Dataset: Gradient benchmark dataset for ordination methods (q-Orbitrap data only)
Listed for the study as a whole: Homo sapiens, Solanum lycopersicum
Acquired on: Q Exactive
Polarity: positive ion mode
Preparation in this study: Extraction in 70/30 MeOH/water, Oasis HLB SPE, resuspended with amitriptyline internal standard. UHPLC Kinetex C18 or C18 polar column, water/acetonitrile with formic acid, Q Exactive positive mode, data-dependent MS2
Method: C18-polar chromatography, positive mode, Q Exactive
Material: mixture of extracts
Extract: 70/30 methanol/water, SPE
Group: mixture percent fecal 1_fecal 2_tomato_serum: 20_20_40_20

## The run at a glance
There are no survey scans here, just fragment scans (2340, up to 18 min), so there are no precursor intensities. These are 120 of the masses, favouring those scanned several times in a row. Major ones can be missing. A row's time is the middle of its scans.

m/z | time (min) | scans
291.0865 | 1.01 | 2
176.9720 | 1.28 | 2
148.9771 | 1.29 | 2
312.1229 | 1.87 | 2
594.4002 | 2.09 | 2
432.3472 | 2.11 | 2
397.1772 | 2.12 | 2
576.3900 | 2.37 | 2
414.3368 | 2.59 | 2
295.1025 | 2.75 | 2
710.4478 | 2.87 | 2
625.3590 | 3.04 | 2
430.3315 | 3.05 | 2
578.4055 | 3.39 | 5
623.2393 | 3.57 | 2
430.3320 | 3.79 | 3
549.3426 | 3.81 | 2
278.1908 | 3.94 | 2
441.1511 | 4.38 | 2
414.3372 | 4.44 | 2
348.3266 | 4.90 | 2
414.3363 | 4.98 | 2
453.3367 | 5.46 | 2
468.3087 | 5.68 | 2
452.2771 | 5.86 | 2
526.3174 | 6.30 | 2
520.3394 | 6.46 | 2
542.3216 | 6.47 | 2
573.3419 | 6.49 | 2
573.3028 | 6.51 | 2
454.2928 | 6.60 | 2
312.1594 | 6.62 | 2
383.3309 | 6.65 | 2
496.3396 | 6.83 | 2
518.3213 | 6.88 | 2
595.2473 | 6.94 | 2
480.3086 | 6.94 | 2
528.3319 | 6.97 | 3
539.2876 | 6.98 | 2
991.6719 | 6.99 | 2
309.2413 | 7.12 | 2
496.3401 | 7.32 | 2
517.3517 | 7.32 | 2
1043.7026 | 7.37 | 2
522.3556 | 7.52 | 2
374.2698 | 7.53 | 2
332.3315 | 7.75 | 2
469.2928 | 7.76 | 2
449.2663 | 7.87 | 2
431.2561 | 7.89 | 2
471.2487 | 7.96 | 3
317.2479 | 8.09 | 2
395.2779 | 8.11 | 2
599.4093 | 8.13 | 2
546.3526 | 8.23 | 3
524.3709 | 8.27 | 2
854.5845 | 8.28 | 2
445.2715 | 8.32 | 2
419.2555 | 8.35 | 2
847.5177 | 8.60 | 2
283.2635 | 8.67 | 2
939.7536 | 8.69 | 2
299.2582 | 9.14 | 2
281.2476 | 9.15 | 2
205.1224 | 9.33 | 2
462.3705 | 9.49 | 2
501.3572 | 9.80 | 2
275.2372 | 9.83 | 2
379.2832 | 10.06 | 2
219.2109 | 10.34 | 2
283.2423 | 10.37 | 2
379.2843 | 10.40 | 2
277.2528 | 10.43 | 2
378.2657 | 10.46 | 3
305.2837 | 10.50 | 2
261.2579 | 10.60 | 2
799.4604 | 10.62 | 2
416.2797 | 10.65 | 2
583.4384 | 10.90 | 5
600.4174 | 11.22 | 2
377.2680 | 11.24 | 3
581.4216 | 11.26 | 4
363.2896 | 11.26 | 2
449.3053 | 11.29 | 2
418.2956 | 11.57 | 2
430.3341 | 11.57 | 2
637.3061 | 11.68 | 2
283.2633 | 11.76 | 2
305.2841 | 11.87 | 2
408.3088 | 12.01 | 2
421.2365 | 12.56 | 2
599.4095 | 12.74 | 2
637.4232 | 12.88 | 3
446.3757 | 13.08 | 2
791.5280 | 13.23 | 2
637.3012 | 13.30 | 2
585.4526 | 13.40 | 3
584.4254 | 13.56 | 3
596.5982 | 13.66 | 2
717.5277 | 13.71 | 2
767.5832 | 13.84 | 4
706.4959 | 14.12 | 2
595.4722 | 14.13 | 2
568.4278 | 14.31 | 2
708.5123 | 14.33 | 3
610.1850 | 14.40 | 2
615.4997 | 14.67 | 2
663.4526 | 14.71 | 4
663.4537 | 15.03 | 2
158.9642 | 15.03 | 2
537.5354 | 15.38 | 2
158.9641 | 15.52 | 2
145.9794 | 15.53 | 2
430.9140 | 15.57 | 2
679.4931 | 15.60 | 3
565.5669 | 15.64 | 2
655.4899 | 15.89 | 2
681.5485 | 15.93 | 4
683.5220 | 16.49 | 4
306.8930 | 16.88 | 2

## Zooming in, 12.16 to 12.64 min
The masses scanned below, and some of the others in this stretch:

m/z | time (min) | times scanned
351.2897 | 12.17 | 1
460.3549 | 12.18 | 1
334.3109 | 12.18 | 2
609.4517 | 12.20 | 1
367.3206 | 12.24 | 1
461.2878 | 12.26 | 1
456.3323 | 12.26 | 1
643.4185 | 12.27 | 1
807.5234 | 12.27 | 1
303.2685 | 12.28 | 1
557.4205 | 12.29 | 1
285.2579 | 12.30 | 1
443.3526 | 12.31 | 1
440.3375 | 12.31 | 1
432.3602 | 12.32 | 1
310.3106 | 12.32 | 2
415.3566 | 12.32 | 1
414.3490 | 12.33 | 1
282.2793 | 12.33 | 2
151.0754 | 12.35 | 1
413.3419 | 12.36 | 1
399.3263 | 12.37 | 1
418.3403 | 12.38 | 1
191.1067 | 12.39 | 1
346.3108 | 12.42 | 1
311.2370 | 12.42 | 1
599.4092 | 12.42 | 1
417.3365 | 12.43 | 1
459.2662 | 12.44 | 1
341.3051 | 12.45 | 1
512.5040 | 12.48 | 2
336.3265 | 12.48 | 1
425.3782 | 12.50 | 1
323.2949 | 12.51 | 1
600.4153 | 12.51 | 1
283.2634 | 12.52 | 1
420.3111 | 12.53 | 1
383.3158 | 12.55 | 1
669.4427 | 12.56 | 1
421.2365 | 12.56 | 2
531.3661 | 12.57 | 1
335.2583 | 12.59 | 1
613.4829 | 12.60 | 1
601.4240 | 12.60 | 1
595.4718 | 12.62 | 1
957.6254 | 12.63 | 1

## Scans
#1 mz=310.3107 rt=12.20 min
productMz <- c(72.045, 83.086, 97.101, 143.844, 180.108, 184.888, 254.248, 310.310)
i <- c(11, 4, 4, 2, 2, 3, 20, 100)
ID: The ion is C20H40NO+.

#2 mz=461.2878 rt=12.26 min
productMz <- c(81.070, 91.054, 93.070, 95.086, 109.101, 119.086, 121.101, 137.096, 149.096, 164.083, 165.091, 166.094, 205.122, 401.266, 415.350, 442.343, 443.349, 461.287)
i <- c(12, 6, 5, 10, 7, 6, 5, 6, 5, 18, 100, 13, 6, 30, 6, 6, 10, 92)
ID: Mass differences fit C2H4O2 to 401.266. C25H42NaO6+; most likely C25H42O6 as [M+Na]+. No structure assigned. This scan alone may not settle the call.

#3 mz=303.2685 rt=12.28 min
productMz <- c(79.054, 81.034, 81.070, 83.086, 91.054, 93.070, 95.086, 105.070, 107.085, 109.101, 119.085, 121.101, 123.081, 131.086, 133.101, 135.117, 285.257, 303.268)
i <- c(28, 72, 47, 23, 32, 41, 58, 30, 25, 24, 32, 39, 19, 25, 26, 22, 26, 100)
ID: The ion is C21H35O+.

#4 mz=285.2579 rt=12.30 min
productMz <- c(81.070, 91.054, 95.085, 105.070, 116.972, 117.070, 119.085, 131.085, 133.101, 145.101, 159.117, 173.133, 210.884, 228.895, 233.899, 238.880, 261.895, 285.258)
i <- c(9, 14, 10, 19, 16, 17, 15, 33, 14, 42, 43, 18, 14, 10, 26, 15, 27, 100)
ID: The ion is C21H33+.

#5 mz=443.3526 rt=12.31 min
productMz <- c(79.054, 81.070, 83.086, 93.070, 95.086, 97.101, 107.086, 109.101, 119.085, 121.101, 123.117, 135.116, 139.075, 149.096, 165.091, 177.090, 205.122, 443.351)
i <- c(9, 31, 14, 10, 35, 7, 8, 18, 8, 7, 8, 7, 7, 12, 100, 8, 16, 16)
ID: The ion is C29H47O3+.

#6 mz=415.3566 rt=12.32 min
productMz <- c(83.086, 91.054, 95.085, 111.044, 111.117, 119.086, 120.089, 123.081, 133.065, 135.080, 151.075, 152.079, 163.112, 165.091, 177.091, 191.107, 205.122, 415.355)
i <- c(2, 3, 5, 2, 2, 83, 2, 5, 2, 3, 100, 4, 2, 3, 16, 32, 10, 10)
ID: The ion is C28H47O2+.
Candidates for C28H46O2 [M+H]+, with the chance of each:
- CC(C)=CCCC(C)CCCC(C)CCCC1(C)CCc2cc(O)c(C)c(C)c2O1 (0.08)
- CC(=CCCC(C)CCCC1(C)CCc2c(C)c(O)cc(C)c2O1)CCCC(C)C (0.08)
- CC(=CCC1=CC(=O)C(C)=C(C)C1=O)CCCC(C)CCCC(C)CCCC(C)C (0.07)
- none of these (0.77)

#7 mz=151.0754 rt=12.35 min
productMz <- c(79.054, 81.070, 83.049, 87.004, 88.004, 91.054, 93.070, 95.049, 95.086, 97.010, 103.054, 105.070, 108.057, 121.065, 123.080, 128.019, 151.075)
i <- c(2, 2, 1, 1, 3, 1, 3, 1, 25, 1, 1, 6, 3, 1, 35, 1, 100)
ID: Level 3: related to the [M+H]+ ion of 4-Methylcatechol, Cc1ccc(O)c(O)c1, with +C2H2 (+26.0157 Da). So [M+H]+ of C9H10O2. Probably C2H2 more (two carbons and a double bond); the site is not known. The scaffold is a hypothesis.

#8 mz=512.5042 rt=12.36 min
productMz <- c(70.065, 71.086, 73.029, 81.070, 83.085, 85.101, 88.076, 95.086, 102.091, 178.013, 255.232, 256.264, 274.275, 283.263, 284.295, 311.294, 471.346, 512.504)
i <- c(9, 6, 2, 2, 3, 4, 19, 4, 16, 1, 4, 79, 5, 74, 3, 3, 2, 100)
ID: The ion is C32H66NO3+.

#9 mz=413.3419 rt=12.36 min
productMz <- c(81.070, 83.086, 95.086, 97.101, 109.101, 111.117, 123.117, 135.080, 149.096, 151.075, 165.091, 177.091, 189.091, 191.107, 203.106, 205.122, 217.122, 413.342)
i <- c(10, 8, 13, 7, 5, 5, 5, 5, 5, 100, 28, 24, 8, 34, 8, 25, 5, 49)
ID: The ion is C28H45O2+. Class: Prenol lipids.

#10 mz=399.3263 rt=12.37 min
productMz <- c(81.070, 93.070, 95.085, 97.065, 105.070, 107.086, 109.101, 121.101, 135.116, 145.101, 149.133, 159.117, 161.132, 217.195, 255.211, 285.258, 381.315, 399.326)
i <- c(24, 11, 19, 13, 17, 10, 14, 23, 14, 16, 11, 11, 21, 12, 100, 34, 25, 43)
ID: C27H43O2+; most likely C27H42O2 as [M+H]+. No structure assigned. Class: Prenol lipids.

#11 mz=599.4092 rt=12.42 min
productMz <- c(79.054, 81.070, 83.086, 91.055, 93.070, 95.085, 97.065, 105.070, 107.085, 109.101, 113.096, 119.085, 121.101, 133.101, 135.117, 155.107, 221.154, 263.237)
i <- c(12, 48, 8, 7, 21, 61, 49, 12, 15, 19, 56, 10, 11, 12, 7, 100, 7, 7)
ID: Best ion formula, uncertain: C40H55O4+.

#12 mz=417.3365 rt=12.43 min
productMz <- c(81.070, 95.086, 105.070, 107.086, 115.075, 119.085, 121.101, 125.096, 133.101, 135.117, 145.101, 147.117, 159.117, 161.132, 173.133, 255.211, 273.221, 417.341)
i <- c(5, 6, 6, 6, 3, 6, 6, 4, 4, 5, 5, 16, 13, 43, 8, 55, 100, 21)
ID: Level 2: Tigogenin | C27H44O3 | [M+H]+ | C1(C)C2C(CC3C4CCC5CC(O)CCC5(C)C4CCC32C)OC12CCC(C)CO2. Compound class: Lipids and lipid-like molecules / Prenol lipids.

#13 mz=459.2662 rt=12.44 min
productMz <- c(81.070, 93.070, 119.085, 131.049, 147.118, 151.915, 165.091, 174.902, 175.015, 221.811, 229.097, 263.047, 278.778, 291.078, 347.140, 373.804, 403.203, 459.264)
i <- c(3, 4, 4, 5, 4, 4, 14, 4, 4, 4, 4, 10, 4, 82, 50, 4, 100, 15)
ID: Mass differences fit C4H8 to 403.203. Best ion formula, uncertain: C27H40O4P+.

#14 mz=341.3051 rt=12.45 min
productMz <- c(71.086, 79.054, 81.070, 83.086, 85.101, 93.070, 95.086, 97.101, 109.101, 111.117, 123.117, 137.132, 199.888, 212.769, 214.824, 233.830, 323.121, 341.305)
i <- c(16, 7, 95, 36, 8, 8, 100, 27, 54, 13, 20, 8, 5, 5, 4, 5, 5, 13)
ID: The ion is C21H41O3+.

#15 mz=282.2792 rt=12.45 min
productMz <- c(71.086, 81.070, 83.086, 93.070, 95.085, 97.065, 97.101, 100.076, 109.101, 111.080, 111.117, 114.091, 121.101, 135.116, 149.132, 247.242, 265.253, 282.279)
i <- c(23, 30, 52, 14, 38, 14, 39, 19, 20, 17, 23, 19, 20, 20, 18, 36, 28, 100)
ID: Mass differences fit NH3 to 265.253, H2O + NH3 to 247.242. A weak lead: FA 18:1 amide, C18H35NO, [M+H]+.

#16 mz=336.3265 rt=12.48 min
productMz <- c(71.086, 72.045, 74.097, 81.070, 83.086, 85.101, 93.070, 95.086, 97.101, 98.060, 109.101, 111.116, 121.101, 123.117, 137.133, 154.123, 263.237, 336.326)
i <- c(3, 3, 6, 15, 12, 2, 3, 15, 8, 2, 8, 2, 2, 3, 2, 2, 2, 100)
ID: The ion is C22H42NO+.

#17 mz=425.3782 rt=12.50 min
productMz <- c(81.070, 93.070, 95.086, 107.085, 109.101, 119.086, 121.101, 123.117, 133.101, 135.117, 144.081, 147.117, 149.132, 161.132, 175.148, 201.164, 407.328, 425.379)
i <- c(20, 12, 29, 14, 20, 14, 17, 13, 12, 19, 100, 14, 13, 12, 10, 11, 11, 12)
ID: The ion is C30H49O+.

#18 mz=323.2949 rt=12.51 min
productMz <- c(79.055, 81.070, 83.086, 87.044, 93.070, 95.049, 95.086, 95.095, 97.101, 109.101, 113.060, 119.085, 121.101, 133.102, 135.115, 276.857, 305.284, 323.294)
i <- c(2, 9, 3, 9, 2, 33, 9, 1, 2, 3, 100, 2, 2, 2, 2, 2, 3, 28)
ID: C21H39O2+; most likely C21H38O2 as [M+H]+. No structure assigned.
Candidates for C21H38O2 [M+H]+, with the chance of each:
- pentadecyl (2E,4E)-hexa-2,4-dienoate, CC=CC=CC(=O)OCCCCCCCCCCCCCCC (0.18)
- none of these (0.82)

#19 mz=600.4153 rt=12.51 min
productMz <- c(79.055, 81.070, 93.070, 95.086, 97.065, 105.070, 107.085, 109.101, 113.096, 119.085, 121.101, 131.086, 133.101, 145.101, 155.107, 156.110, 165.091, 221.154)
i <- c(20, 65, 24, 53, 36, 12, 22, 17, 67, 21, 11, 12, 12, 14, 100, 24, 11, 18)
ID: Low-mass fragments fit 155.107 C9H15O2+, 113.096 C7H13O+, 97.065 C6H9O+, 95.086 C7H11+, 81.070 C6H9+.

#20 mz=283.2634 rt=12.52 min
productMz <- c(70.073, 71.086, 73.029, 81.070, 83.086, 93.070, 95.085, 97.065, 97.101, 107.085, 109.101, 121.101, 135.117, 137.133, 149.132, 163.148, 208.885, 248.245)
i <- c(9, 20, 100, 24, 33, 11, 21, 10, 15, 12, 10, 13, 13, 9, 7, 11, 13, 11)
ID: C18H35O2+; most likely C18H34O2 as [M+H]+. No structure assigned.

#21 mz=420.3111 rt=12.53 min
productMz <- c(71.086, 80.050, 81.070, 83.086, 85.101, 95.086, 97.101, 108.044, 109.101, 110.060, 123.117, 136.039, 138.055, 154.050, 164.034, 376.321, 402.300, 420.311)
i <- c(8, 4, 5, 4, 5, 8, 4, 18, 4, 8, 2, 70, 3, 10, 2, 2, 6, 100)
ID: The ion is C25H42NO4+. Class: Benzene and substituted derivatives.

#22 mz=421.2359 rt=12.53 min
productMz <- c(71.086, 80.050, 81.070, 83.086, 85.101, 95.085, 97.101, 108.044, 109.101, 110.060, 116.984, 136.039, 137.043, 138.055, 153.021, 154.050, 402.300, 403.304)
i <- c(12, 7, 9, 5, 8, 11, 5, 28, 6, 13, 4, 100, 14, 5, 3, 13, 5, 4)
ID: Low-mass fragments fit 154.050 C7H8NO3+, 110.060 C6H8NO+, 108.044 C6H6NO+, 95.085 C7H11+, 71.086 C5H11+.

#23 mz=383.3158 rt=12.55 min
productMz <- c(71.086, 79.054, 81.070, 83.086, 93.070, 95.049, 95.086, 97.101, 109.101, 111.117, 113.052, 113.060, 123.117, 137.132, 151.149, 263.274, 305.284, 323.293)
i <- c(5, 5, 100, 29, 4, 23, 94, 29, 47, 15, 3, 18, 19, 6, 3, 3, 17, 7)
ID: Level 3: related to the [M+H-H2O]+ ion of 2,4-dihydroxyheptadecyl acetate, CCCCCCCCCCCCCC(O)CC(O)COC(C)=O, with +C4H6O (+70.0419 Da). Ion formula C23H43O4+. The link is tentative.

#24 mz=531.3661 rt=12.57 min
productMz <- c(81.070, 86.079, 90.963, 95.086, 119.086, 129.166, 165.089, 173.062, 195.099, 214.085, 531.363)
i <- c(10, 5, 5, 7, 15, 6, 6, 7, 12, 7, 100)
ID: The ion is C30H52NaO6+.

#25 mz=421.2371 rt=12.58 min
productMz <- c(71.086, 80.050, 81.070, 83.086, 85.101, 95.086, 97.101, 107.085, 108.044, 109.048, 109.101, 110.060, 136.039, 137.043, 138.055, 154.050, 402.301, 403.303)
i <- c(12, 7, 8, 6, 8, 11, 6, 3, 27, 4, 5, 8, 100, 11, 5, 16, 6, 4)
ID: Low-mass fragments fit 154.050 C7H8NO3+, 108.044 C6H6NO+, 95.086 C7H11+, 85.101 C6H13+, 71.086 C5H11+. Candidate ion formulas, none certain: C19H37N2O6S+ 0.23.

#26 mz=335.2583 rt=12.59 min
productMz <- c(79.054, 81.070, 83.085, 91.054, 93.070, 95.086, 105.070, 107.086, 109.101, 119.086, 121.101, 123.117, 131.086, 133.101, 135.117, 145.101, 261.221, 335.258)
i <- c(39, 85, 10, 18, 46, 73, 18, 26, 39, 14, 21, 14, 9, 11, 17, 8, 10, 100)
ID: The ion is C21H35O3+.

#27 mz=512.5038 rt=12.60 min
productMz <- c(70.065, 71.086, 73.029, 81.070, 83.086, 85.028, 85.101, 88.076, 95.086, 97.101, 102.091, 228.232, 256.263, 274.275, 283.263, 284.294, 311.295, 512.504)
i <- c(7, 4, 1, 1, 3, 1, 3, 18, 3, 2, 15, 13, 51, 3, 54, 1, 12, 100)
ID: The ion is C32H66NO3+.

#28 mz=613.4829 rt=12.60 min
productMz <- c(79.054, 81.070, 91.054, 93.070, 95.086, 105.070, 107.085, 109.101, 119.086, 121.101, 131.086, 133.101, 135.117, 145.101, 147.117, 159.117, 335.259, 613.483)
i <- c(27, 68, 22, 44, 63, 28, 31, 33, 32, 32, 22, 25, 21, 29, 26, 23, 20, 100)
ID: C39H65O5+; most likely C39H64O5 as [M+H]+. No structure assigned. Class: Glycerolipids.

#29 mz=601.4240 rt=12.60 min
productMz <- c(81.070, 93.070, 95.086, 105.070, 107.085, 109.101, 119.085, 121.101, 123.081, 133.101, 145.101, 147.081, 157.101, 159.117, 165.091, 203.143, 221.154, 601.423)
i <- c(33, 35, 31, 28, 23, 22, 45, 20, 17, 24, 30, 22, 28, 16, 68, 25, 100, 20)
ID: The ion is C40H57O4+. Class: Prenol lipids.

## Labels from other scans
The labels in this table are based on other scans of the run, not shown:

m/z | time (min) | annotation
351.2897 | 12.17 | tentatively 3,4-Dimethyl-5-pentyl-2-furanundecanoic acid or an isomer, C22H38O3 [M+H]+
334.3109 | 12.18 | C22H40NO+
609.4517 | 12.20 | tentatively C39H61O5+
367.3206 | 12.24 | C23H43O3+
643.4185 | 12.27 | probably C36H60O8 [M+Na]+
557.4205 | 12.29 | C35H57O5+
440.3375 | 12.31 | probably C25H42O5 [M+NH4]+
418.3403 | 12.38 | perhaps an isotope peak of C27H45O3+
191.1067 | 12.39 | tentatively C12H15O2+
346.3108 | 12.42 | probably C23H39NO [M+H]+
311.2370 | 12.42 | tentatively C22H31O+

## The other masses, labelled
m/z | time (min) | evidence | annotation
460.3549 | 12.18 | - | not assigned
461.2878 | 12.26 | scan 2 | probably C25H42O6 [M+Na]+
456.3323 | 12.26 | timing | probably [M+NH4]+ of the molecule that gives 461.2878 (C25H42O6)
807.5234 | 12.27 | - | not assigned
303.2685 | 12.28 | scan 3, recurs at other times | C21H35O+ (perhaps background, or a peak's tail)
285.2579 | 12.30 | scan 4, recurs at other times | C21H33+ (perhaps background, or a peak's tail)
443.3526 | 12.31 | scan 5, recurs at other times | C29H47O3+ (perhaps background, or a peak's tail)
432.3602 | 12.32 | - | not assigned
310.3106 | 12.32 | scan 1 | C20H40NO+
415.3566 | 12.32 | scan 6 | C28H47O2+
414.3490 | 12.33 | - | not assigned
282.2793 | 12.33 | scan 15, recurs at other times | tentatively FA 18:1 amide, C18H35NO [M+H]+, usually a lab contaminant (perhaps background, or a peak's tail)
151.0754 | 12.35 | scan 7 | probably C9H10O2 [M+H]+
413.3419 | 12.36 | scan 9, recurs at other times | C28H45O2+ (perhaps background, or a peak's tail)
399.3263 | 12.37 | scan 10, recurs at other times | probably C27H42O2 [M+H]+ (perhaps background, or a peak's tail)
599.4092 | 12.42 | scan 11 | tentatively C40H55O4+
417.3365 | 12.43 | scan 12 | putatively Tigogenin, C27H44O3 [M+H]+
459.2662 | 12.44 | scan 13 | tentatively C27H40O4P+
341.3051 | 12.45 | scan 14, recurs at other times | C21H41O3+ (perhaps background, or a peak's tail)
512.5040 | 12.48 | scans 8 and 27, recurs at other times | C32H66NO3+ (perhaps background, or a peak's tail)
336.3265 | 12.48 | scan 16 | C22H42NO+
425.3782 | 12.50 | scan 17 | C30H49O+
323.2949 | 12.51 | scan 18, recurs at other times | probably C21H38O2 [M+H]+ (perhaps background, or a peak's tail)
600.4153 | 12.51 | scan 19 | not assigned
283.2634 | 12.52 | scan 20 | probably C18H34O2 [M+H]+
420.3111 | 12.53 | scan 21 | C25H42NO4+
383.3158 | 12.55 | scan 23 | C23H43O4+
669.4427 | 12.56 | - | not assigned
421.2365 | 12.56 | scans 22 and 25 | not assigned
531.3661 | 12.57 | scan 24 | C30H52NaO6+
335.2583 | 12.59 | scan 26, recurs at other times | C21H35O3+ (perhaps background, or a peak's tail)
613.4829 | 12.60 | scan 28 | probably C39H64O5 [M+H]+
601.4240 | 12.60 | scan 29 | C40H57O4+
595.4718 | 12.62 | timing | probably [M+H-H2O]+ of the molecule that gives 613.4829 (C39H64O5)
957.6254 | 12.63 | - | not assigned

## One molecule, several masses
- At 12.26 min, 2 masses probably come from one molecule, C25H42O6: 461.2878 [M+Na]+ and 456.3323 [M+NH4]+.
- At 12.60 min, 2 masses probably come from one molecule, C39H64O5: 613.4829 [M+H]+ and 595.4718 [M+H-H2O]+.